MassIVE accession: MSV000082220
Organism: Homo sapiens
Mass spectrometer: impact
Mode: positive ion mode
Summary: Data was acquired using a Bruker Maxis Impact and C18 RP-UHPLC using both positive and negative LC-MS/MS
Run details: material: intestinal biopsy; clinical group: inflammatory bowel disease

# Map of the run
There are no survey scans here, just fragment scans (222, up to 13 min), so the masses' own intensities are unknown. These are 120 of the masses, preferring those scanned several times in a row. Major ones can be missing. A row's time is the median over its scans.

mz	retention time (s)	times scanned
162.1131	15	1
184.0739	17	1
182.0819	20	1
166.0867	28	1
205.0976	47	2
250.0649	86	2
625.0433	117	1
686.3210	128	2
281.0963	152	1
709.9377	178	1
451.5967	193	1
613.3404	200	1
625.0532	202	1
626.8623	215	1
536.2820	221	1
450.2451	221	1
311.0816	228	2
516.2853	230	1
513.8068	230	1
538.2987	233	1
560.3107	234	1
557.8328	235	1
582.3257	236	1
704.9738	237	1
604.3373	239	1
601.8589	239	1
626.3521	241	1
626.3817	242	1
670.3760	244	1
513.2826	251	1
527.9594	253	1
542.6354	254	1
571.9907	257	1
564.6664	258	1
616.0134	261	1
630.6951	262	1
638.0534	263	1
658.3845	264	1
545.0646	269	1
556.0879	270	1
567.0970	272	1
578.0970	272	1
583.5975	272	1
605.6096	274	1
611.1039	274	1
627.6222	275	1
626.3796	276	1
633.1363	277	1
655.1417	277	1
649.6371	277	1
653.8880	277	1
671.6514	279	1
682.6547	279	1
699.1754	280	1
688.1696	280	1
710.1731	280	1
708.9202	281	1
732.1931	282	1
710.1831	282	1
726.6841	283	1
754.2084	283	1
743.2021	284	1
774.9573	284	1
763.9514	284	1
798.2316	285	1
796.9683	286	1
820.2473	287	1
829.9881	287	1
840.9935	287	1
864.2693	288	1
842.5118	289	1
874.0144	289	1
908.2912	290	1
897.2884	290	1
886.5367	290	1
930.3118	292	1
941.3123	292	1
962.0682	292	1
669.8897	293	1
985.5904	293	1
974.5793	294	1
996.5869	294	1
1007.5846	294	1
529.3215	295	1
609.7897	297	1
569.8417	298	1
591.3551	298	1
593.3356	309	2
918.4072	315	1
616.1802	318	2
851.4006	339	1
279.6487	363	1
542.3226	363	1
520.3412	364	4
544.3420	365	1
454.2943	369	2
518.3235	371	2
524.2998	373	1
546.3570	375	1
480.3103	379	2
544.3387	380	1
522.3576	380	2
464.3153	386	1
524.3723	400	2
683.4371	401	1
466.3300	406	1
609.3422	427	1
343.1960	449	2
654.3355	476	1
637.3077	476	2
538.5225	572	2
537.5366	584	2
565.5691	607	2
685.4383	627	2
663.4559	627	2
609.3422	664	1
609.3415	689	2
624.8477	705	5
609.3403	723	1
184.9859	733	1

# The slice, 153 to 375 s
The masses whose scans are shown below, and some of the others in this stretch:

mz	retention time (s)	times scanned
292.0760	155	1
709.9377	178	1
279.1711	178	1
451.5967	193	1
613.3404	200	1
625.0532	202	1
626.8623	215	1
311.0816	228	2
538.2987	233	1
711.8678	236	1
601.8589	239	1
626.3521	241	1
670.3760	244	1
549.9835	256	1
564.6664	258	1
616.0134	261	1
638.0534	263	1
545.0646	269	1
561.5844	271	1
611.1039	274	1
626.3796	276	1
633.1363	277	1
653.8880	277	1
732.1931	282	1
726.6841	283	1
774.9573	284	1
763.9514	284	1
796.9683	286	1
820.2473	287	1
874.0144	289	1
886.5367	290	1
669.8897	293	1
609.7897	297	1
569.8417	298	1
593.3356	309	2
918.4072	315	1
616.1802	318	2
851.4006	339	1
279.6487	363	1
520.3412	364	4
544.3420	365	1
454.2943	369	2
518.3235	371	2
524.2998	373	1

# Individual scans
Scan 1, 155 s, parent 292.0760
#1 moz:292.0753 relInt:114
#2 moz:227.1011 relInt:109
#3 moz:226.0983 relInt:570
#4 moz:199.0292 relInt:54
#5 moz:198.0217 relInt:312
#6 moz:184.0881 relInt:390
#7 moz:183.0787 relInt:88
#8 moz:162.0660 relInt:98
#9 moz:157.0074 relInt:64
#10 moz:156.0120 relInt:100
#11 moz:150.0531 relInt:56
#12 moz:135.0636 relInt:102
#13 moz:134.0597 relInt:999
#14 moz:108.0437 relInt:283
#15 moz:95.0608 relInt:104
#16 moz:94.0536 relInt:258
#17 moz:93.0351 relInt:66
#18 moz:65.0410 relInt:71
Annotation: [M+H]+ of C13H13N3O3S, probably CC(=O)Nc1ccc(S(=O)(=O)Nc2ccccn2)cc1. (p = 0.81). Class: Benzene and substituted derivatives.
Peaks:
- 292.0753: C13H14N3O3S+ precursor
- 226.0983: C13H12N3O+
- 198.0217: C8H8NO3S+ from *S(=O)(=O)c1ccc(NC(C)=O)cc1
- 184.0881: C11H10N3+
- 162.0660: C8H8N3O+
- 157.0074: C5H5N2O2S+ from *S(=O)(=O)Nc1ccccn1
- 156.0120: C6H6NO2S+
- 134.0597: C8H8NO+ from *c1ccc(NC(C)=O)cc1
- 108.0437: C6H6NO+
- 95.0608: C5H7N2+ from *Nc1ccccn1
- 94.0536: C5H6N2+•
Structure candidates for C13H13N3O3S [M+H]+, most likely first:
- CC(=O)Nc1ccc(S(=O)(=O)Nc2ccccn2)cc1: 0.81
- not listed: 0.19

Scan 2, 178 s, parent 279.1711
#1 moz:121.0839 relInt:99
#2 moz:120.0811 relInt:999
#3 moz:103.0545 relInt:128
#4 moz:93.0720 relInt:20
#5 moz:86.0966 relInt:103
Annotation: [M+H]+ of C15H22N2O3; a weak lead is 2-[[(2S)-2-amino-3-phenylpropanoyl]amino]hexanoic acid, CCCCC(NC(=O)C(N)Cc1ccccc1)C(=O)O or something close to it. (p = 0.52).
Peaks:
- 120.0811: C8H10N+
- 103.0545: C8H7+
- 86.0966: C5H12N+

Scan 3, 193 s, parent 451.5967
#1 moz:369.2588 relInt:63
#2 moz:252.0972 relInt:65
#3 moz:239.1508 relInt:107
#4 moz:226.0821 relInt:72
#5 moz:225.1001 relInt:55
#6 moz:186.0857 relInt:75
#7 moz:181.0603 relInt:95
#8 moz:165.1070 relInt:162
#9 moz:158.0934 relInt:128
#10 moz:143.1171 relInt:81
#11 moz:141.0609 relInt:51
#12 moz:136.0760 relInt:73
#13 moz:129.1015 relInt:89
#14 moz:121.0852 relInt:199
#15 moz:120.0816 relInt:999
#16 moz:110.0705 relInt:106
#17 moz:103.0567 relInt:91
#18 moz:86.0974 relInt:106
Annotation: Small ions: 136.0760 C8H10NO+, 120.0816 C8H10N+. No formula scored well. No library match.

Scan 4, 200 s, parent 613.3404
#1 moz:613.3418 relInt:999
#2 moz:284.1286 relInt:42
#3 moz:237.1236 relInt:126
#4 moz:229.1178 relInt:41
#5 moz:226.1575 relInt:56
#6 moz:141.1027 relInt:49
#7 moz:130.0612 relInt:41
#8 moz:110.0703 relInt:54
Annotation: Ion formula probably C26H54NaO14+. This ion alone may not settle the call.

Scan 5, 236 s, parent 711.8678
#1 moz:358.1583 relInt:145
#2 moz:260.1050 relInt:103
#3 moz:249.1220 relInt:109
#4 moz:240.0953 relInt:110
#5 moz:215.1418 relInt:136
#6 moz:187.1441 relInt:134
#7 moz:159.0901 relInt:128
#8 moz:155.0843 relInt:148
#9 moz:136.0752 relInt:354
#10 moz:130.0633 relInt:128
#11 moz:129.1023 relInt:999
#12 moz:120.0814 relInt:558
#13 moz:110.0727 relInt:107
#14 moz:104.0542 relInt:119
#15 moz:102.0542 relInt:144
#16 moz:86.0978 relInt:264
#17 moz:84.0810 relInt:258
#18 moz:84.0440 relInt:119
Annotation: Small ions: 129.1023 C6H13N2O+, 120.0814 C8H10N+, 84.0810 C5H10N+, 84.0440 C4H6NO+. No formula scored well. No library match.

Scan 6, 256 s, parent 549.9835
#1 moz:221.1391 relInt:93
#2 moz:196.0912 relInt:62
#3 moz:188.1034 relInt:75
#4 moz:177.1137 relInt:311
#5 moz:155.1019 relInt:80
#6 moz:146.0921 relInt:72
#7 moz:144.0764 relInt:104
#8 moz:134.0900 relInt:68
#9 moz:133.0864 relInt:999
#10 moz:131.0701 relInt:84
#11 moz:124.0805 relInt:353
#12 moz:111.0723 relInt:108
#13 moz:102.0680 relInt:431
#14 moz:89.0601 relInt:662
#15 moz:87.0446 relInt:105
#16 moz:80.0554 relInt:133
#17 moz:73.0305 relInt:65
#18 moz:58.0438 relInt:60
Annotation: Small ions: 89.0601 C4H9O2+, 87.0446 C4H7O2+. No formula scored well. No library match.

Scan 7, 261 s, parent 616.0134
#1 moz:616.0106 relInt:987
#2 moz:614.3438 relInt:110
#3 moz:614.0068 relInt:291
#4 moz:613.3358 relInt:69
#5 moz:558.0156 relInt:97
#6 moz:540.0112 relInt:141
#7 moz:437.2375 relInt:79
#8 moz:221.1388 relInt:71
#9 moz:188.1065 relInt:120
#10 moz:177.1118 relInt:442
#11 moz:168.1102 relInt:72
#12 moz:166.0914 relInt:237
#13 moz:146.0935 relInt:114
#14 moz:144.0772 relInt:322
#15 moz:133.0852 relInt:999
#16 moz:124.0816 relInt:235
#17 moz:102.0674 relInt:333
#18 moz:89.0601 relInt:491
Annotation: Small ions: 89.0601 C4H9O2+. No formula scored well. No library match.

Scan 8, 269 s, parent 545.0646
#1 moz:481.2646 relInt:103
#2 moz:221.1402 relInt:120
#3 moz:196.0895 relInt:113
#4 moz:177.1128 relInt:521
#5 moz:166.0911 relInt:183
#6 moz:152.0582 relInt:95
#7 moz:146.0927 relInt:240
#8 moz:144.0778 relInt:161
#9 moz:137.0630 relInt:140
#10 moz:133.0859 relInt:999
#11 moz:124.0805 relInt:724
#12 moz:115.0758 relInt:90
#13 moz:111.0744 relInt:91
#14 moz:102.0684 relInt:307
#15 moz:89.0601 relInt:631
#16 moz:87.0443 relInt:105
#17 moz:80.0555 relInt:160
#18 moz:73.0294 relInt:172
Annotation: Small ions: 115.0758 C6H11O2+, 89.0601 C4H9O2+, 87.0443 C4H7O2+. No formula scored well. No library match.

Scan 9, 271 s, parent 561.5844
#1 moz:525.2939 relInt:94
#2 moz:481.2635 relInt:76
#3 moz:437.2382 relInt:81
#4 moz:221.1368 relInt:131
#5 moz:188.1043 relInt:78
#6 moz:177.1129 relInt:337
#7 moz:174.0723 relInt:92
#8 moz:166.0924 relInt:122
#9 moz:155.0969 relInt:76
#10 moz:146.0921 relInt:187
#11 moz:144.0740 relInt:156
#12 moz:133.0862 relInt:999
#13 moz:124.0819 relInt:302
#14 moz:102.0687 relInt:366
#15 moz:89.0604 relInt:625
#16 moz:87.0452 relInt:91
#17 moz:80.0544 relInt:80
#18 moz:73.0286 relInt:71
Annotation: Small ions: 89.0604 C4H9O2+, 73.0286 C3H5O2+. No formula scored well. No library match.

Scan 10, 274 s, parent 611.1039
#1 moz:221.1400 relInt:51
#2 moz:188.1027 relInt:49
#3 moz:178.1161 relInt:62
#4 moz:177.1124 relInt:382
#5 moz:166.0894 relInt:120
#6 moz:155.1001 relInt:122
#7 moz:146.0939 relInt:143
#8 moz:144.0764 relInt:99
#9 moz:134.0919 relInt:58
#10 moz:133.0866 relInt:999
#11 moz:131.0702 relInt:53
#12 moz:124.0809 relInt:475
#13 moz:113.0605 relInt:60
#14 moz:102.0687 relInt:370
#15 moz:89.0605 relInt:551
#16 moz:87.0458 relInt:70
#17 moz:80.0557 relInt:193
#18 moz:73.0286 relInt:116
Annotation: Small ions: 113.0605 C6H9O2+, 89.0605 C4H9O2+, 73.0286 C3H5O2+. No formula scored well. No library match.

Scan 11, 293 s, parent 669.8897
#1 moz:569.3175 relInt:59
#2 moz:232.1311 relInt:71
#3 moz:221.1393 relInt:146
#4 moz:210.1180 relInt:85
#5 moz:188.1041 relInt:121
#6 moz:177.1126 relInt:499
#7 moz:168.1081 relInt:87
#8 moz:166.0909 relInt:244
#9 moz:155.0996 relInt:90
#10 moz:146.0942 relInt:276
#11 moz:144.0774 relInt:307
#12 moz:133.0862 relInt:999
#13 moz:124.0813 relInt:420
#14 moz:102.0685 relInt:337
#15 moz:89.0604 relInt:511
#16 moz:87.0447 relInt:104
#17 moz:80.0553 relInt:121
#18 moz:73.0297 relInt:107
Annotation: Small ions: 89.0604 C4H9O2+, 87.0447 C4H7O2+. No formula scored well. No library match.

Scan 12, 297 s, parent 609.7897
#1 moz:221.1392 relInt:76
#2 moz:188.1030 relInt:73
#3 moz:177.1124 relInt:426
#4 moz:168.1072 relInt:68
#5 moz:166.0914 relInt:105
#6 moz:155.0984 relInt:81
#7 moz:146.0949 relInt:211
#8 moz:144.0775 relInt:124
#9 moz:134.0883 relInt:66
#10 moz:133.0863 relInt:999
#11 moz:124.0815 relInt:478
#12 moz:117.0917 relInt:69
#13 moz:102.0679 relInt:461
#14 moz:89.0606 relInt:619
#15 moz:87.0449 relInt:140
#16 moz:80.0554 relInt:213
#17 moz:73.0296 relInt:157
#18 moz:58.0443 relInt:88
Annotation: Small ions: 117.0917 C6H13O2+, 89.0606 C4H9O2+, 87.0449 C4H7O2+. No formula scored well. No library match.

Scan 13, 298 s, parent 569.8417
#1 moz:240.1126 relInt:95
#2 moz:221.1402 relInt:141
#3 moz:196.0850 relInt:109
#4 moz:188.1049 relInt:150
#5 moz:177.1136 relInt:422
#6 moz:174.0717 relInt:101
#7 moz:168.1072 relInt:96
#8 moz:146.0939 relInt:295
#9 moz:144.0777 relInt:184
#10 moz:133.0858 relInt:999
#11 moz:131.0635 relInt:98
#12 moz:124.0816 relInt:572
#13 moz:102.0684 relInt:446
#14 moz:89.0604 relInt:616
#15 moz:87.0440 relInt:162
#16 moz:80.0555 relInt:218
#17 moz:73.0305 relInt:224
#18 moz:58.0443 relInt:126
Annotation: Small ions: 89.0604 C4H9O2+, 87.0440 C4H7O2+. No formula scored well. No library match.

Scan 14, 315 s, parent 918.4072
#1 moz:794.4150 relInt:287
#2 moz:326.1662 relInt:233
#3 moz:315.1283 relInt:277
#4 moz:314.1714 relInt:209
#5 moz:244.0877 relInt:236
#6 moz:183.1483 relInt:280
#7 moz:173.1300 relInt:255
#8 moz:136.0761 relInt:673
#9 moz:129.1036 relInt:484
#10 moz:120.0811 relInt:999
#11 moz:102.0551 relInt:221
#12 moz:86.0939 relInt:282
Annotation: Ion formula probably C49H56N7O11+. (p = 0.56).
Peaks:
- 326.1662: C22H20N3+
- 314.1714: C14H24N3O5+
- 244.0877: C16H10N3+
- 136.0761: C8H10NO+
- 129.1036: C6H13N2O+
- 120.0811: C8H10N+
- 102.0551: C4H8NO2+

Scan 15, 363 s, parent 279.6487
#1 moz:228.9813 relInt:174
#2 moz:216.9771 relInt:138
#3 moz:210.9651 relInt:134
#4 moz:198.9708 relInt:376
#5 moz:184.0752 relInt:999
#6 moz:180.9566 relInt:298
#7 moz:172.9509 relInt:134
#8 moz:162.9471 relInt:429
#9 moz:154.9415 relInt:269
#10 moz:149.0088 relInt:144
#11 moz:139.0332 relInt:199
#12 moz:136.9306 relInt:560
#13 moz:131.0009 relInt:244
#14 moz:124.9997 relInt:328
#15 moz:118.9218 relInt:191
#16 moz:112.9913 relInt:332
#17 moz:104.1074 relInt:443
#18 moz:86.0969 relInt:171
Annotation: No formula scored well. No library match.

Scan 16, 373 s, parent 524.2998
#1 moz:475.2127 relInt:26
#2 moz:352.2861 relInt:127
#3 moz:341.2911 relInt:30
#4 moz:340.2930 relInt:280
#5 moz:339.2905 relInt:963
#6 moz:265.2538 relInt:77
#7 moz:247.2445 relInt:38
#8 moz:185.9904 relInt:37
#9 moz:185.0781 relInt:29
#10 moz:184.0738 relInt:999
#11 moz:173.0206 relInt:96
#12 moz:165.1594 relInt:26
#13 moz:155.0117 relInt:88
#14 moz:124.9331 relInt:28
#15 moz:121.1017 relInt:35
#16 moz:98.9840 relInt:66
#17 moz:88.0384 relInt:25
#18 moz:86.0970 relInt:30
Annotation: Tentatively the lipid LPS 18:1 (C24H46NO9P, [M+H]+). (p = 0.64).
Peaks:
- 352.2861: C21H38NO3+
- 339.2905: C21H39O3+
- 265.2538: C18H33O+
- 184.0738: C5H15NO4P+
- 173.0206: C3H10O6P+
- 155.0117: C3H8O5P+
- 98.9840: H4O4P+

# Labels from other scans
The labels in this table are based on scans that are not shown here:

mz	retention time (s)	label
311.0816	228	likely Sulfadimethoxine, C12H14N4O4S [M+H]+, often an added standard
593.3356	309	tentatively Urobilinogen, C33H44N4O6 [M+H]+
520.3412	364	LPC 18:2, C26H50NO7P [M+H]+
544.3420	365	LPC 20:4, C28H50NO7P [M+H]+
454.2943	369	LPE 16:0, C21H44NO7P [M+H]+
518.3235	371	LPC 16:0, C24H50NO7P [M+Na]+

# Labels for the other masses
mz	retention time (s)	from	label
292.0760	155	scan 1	likely CC(=O)Nc1ccc(S(=O)(=O)Nc2ccccn2)cc1, C13H13N3O3S [M+H]+
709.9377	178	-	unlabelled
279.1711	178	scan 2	tentatively 2-[[(2S)-2-amino-3-phenylpropanoyl]amino]hexanoic acid or an isomer, C15H22N2O3 [M+H]+
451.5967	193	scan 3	unlabelled
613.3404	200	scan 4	tentatively C26H54NaO14+
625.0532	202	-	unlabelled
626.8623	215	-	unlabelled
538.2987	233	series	likely a PEG-type polymer or detergent, in a series with steps of C2H4O
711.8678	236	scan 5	unlabelled
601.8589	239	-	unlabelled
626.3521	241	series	likely a PEG-type polymer or detergent, in a series with steps of C2H4O
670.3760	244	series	likely a PEG-type polymer or detergent, in a series with steps of C2H4O
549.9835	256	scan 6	unlabelled
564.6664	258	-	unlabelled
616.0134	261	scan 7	unlabelled
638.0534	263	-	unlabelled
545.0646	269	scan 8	unlabelled
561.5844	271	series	likely a PEG-type polymer or detergent, in a series with steps of C2H4O
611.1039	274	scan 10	unlabelled
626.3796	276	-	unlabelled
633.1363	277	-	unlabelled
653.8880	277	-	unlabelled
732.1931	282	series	likely a PEG-type polymer or detergent, in a series with steps of C2H4O
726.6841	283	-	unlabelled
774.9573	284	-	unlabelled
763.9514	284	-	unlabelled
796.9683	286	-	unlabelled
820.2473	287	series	likely a PEG-type polymer or detergent, in a series with steps of C2H4O
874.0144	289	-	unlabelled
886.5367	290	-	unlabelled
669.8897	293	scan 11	unlabelled
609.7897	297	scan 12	unlabelled
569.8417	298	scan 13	unlabelled
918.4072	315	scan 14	tentatively C49H56N7O11+
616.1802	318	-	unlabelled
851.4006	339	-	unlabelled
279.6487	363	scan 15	unlabelled
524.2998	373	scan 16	tentatively LPS 18:1, C24H46NO9P [M+H]+